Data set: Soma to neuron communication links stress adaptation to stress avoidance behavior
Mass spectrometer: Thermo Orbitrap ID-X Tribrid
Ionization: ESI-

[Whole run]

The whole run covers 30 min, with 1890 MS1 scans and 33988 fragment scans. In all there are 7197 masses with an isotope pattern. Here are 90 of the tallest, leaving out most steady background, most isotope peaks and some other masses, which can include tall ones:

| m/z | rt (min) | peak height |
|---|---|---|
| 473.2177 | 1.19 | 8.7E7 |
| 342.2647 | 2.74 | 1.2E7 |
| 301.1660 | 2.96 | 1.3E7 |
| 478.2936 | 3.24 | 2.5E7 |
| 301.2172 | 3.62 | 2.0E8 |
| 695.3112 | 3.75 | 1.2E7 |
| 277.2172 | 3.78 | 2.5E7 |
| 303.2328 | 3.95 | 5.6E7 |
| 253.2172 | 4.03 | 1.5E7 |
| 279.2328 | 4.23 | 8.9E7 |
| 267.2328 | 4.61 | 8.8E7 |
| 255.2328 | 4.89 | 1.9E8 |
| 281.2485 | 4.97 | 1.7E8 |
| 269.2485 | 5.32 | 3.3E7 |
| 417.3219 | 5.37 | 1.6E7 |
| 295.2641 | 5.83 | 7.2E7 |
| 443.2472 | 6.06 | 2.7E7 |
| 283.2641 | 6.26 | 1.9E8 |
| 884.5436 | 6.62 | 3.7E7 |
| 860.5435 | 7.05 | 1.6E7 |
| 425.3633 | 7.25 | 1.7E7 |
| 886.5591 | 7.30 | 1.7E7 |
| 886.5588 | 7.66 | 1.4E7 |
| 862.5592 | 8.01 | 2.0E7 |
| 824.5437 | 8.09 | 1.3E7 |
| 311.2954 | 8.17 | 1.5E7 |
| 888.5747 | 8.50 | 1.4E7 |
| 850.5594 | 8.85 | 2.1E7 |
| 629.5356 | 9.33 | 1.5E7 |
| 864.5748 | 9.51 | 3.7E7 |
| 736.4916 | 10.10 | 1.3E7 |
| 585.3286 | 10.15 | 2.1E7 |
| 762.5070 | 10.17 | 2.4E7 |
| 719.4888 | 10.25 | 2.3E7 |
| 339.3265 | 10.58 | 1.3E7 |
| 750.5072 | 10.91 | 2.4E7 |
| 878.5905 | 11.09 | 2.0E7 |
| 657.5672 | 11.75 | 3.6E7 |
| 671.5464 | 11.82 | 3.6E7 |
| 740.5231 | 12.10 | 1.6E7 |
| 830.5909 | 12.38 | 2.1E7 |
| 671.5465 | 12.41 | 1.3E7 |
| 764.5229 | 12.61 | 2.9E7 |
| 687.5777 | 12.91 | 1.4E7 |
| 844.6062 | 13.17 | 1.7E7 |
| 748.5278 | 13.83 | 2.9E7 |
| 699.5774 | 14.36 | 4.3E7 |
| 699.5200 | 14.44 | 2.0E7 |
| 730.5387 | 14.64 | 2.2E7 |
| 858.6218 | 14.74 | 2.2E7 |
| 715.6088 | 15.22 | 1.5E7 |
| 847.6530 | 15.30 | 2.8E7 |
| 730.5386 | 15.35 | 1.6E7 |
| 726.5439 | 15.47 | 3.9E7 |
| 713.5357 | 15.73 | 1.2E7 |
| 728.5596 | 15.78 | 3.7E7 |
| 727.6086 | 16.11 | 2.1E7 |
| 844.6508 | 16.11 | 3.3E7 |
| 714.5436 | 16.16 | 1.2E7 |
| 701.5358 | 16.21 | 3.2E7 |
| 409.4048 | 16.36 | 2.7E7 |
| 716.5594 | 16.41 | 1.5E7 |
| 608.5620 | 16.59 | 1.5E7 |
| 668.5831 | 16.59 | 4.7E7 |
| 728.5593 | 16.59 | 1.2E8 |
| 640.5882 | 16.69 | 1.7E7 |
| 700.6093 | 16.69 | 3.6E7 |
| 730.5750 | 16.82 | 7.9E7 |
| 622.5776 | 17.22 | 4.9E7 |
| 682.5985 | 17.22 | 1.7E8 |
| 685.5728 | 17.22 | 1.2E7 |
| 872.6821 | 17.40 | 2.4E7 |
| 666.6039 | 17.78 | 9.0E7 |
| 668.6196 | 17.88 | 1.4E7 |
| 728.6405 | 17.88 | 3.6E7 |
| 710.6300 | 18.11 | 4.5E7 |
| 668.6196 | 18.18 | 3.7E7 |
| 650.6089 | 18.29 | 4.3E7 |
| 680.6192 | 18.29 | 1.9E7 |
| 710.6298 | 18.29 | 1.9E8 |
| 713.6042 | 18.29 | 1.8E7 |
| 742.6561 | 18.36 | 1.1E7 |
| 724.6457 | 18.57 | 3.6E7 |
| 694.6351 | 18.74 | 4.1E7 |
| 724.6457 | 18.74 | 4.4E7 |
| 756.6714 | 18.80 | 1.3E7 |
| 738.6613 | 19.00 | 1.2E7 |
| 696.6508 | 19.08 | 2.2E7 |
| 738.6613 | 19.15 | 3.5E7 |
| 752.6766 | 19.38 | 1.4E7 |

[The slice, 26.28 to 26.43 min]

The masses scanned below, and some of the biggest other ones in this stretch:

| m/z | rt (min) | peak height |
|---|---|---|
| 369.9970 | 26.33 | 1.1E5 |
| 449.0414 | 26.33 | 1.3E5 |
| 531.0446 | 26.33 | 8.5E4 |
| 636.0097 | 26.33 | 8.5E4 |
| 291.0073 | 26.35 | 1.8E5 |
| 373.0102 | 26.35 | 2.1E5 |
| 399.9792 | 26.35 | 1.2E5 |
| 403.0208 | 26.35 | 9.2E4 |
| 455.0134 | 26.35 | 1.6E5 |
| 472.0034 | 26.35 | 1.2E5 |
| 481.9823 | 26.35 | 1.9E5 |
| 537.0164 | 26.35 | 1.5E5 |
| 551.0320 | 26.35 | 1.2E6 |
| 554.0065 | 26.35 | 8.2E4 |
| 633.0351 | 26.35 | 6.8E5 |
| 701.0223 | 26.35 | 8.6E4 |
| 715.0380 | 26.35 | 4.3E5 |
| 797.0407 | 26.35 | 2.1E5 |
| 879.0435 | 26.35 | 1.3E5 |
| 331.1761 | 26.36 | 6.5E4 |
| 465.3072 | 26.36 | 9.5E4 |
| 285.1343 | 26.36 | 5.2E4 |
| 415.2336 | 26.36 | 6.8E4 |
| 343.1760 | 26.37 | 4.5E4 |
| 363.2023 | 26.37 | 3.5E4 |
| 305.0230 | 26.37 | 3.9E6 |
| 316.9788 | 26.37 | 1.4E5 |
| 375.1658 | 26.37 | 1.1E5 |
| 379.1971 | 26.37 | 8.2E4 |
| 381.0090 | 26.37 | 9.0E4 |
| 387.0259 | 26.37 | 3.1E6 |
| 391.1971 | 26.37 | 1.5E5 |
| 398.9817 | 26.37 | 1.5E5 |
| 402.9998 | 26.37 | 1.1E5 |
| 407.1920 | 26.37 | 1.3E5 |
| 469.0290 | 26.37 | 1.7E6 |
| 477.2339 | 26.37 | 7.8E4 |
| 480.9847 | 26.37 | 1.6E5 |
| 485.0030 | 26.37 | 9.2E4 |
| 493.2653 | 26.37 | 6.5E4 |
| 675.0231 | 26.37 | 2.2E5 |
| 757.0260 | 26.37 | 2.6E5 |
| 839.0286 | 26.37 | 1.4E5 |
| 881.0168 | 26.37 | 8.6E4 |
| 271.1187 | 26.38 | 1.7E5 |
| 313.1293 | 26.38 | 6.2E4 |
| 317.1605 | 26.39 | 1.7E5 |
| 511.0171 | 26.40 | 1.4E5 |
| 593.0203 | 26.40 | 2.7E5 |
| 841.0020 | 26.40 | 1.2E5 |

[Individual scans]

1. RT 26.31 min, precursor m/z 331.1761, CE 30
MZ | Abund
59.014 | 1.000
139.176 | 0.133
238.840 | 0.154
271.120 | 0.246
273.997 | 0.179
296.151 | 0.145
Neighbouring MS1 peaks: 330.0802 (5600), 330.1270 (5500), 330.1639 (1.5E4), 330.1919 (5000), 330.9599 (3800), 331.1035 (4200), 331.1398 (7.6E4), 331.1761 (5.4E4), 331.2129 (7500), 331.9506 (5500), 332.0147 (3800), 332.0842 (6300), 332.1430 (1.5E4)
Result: The ion is C16H27O7-. This scan alone may not settle the call. Estimated probability 0.96. The spectrum may be mixed.
Assigned peaks: 59.014 C2H3O2-

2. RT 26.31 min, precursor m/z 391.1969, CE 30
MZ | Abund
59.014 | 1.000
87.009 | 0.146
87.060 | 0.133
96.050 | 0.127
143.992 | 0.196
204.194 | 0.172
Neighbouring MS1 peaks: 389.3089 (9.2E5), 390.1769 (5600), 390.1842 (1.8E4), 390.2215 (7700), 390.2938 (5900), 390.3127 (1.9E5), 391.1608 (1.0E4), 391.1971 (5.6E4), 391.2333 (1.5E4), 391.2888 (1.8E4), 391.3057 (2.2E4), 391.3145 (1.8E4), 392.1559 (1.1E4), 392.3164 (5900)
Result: The ion is C18H31O9-. This scan alone may not settle the call. Estimated probability 0.90. The spectrum may be mixed.
Assigned peaks: 59.014 C2H3O2-; 87.009 C3H3O3-

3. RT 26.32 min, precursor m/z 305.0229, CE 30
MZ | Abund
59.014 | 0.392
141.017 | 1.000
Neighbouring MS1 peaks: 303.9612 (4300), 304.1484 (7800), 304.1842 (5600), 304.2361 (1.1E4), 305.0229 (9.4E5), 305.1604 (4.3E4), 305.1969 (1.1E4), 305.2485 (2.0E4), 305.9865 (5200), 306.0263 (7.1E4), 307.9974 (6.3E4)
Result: Likely salt cluster ion: C8H12O8Na3-. Estimated probability 0.97.

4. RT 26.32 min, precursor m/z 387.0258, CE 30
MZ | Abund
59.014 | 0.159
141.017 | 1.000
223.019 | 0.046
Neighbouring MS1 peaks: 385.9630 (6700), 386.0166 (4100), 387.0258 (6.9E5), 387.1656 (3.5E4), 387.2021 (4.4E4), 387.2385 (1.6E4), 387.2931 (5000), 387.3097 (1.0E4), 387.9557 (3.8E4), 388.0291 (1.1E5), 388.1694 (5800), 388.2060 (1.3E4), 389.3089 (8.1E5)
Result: Likely salt cluster ion: C10H15O10Na4-. Estimated probability 0.86.

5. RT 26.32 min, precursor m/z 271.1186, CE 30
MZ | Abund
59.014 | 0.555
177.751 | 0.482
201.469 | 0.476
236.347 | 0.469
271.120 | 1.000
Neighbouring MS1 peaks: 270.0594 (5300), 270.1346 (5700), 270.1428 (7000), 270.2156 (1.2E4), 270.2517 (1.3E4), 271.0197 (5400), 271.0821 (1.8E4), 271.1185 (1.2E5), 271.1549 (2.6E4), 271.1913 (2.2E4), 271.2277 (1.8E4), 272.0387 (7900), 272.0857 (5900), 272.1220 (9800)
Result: Tentative composition C13H19O6-. This scan alone may not settle the call.

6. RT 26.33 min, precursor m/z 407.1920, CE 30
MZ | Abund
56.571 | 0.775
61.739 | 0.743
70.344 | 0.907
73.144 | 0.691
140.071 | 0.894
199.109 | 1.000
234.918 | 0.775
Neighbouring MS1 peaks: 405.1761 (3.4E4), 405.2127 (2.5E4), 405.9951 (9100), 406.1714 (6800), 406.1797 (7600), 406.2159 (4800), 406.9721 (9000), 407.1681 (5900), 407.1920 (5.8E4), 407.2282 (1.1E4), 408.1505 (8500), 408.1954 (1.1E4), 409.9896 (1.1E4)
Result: Tentative composition C18H31O10-. This scan alone may not settle the call. Much of the strong signal is not assigned to this ion.

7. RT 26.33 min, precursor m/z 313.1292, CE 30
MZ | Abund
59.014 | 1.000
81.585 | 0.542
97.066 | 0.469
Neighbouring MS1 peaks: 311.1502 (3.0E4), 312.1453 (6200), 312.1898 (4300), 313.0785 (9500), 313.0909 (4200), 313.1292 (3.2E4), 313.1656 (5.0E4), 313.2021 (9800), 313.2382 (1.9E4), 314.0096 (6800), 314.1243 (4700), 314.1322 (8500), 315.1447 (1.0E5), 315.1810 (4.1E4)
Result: The ion is C15H21O7-. Another ion of the same compound would help confirm this. Estimated probability 0.96. The spectrum may be mixed.
Assigned peaks: 59.014 C2H3O2-; 97.066 C6H9O-

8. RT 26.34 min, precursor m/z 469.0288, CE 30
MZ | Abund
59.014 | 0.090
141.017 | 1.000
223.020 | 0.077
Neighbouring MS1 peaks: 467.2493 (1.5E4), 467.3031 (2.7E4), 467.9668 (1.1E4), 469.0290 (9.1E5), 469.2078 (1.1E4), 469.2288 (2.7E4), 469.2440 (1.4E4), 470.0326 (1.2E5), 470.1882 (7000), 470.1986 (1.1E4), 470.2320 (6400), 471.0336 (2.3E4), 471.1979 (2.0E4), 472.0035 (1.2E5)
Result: Likely salt cluster ion: C12H18O12Na5-. Estimated probability 0.92.

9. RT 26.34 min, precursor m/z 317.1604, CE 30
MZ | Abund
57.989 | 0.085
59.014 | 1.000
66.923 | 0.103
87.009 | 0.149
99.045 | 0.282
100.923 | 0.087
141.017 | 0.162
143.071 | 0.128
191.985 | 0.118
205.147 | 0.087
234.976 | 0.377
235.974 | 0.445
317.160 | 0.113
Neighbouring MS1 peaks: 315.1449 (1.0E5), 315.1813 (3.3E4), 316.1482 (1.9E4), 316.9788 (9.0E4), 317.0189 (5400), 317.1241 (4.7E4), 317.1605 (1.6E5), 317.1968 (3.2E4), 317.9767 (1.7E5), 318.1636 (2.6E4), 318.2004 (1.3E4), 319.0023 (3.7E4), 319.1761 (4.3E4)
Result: The ion is C15H25O7-. This scan alone may not settle the call. Estimated probability 0.92. The spectrum may be mixed.
Assigned peaks: 59.014 C2H3O2-; 87.009 C3H3O3-; 99.045 C5H7O2-; 143.071 C7H11O3-; 317.160 C15H25O7- (precursor)

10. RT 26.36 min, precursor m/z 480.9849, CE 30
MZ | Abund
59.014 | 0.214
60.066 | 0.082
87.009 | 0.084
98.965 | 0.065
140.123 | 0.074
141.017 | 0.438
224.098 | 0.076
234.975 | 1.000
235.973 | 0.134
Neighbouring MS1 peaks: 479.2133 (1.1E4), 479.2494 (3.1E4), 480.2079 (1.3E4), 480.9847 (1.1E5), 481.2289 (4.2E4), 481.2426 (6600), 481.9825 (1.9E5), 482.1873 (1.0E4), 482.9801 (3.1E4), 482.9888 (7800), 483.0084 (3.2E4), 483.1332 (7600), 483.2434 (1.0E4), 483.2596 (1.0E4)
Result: No annotation.

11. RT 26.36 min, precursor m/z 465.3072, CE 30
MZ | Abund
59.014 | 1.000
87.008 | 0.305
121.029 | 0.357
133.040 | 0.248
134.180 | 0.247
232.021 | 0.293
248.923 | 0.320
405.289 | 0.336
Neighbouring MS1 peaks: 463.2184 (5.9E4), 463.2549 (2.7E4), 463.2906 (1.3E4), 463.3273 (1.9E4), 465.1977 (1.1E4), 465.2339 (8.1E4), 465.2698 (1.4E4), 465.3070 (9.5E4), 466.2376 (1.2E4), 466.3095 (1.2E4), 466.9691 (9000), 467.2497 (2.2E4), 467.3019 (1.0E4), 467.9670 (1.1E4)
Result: Unknown. The spectrum may be mixed.

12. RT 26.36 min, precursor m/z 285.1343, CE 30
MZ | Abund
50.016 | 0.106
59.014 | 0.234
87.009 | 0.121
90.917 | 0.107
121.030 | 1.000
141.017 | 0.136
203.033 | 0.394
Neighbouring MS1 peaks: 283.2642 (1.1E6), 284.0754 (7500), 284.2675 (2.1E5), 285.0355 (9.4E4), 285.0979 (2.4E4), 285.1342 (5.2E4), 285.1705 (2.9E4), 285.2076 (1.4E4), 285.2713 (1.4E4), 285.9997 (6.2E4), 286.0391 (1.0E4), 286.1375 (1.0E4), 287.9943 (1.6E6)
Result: Tentative composition C14H21O6-. Estimated probability 0.55. The spectrum may be mixed.
Assigned peaks: 50.016 C4H2-•; 59.014 C2H3O2-; 87.009 C3H3O3-; 121.030 C7H5O2-

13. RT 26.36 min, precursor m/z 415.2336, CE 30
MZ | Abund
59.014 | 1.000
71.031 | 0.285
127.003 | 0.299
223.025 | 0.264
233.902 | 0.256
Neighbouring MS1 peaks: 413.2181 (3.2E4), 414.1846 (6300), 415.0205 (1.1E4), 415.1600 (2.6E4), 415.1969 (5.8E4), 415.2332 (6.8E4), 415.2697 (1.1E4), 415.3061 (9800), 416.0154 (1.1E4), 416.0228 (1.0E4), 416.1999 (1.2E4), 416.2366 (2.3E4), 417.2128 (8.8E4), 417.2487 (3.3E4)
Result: Ion C21H35O8-, likely [M+HCOO]- of C20H34O6; structure open. This scan alone may not settle the call. Estimated probability 0.78. The spectrum may be mixed.
Assigned peaks: 59.014 C2H3O2-; 127.003 C5H3O4-; 223.025 C10H7O6-
Possible structures for C20H34O6 [M+HCOO]- (probability): 0.23 Platenolide II, CCC1CC(C)C(O)C=CC=CCC(C)OC(=O)CC(O)C(OC)C1O; 0.77 not listed

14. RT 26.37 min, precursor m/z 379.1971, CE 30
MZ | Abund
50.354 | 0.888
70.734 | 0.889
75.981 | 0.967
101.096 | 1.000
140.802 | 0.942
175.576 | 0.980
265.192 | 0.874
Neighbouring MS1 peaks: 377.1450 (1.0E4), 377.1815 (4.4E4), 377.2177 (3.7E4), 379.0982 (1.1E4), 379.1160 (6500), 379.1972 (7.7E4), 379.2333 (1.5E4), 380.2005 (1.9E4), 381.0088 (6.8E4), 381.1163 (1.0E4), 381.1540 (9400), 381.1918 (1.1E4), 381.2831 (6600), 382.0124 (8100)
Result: The ion is C17H31O9-. This scan alone may not settle the call. Much of the strong signal is not assigned to this ion.

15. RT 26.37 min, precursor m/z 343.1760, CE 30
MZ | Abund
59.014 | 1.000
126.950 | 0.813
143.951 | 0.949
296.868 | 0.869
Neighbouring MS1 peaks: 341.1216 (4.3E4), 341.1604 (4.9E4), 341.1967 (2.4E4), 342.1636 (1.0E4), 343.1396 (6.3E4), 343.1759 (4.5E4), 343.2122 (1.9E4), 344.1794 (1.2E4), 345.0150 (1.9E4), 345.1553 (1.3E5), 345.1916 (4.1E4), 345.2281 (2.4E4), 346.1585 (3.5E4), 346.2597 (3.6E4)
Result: Tentative composition C17H27O7-. Much of the strong signal is not assigned to this ion. The spectrum may be mixed.

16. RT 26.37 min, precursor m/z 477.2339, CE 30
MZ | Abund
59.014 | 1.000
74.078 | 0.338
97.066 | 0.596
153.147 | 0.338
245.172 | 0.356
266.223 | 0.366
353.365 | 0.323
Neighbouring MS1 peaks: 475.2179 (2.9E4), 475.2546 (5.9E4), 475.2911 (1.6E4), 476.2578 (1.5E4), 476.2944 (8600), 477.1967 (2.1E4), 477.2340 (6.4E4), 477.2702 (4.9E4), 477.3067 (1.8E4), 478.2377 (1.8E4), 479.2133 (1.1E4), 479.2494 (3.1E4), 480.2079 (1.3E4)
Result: Tentative composition C22H37O11-. This scan alone may not settle the call. The spectrum may be mixed.

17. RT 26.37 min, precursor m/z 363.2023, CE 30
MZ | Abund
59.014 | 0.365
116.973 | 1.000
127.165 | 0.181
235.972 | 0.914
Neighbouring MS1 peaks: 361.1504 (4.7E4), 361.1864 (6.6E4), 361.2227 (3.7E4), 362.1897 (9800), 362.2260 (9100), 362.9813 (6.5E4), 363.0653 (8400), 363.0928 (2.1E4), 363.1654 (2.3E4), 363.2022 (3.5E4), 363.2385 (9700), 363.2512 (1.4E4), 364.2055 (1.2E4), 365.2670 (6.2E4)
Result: Tentative composition C17H31O8-. Another ion of the same compound would help confirm this. Much of the strong signal is not assigned to this ion. The spectrum may be mixed.

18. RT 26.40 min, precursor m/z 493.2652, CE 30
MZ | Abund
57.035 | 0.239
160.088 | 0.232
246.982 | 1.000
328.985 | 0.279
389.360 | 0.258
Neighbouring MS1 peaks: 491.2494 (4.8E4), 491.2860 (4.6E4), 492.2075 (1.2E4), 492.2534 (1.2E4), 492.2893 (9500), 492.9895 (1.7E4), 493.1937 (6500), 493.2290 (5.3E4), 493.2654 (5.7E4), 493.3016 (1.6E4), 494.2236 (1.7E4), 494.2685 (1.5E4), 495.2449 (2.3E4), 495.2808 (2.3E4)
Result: Not annotated. The spectrum may be mixed.

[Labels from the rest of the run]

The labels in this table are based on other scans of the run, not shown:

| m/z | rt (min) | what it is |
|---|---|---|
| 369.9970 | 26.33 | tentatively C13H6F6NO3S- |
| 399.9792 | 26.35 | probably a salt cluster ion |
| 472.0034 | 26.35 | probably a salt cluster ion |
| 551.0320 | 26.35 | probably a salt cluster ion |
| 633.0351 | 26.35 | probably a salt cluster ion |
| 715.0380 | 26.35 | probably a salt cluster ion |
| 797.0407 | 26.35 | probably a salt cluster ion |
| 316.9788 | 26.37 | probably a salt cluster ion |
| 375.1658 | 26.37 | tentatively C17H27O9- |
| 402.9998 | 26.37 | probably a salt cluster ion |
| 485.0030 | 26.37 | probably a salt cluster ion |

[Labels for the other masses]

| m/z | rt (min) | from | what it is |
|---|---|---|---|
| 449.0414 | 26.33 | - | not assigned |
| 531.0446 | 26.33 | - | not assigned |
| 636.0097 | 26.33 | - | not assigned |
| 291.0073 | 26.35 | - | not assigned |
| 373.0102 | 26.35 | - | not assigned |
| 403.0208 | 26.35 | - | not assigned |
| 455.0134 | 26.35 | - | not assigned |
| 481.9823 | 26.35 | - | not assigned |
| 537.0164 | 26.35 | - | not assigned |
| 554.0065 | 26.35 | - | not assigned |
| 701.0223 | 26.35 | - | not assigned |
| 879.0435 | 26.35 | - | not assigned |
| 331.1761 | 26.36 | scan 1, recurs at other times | probably C16H27O7- (the spectrum may be mixed) (perhaps background, or a peak's tail) |
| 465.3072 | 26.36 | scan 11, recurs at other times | not assigned (perhaps background, or a peak's tail) |
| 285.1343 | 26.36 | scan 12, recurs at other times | tentatively C14H21O6- (the spectrum may be mixed) (perhaps background, or a peak's tail) |
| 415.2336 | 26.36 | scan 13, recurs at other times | probably C20H34O6 [M+HCOO]- (the spectrum may be mixed) (perhaps background, or a peak's tail) |
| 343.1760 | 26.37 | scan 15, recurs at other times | tentatively C17H27O7- (the spectrum may be mixed) (perhaps background, or a peak's tail) |
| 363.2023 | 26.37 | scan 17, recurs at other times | tentatively C17H31O8- (the spectrum may be mixed) (perhaps background, or a peak's tail) |
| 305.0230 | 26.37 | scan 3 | probably a salt cluster ion |
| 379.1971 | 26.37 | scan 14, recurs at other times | probably C17H31O9- (the spectrum may be mixed) (perhaps background, or a peak's tail) |
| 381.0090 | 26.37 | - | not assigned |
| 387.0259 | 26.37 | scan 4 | probably a salt cluster ion |
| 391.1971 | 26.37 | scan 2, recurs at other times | probably C18H31O9- (the spectrum may be mixed) (perhaps background, or a peak's tail) |
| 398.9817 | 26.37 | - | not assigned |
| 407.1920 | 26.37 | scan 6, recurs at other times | tentatively C18H31O10- (the spectrum may be mixed) (perhaps background, or a peak's tail) |
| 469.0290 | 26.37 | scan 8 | probably a salt cluster ion |
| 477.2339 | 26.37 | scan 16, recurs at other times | tentatively C22H37O11- (the spectrum may be mixed) (perhaps background, or a peak's tail) |
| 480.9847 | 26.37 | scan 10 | not assigned |
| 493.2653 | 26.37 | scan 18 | not assigned |
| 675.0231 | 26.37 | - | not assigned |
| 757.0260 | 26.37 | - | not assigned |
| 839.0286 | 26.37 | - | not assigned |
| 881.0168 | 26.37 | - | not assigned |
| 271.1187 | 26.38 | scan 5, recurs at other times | tentatively C13H19O6- (perhaps background, or a peak's tail) |
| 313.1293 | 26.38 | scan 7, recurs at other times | probably C15H21O7- (the spectrum may be mixed) (perhaps background, or a peak's tail) |
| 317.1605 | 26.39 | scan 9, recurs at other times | probably C15H25O7- (the spectrum may be mixed) (perhaps background, or a peak's tail) |
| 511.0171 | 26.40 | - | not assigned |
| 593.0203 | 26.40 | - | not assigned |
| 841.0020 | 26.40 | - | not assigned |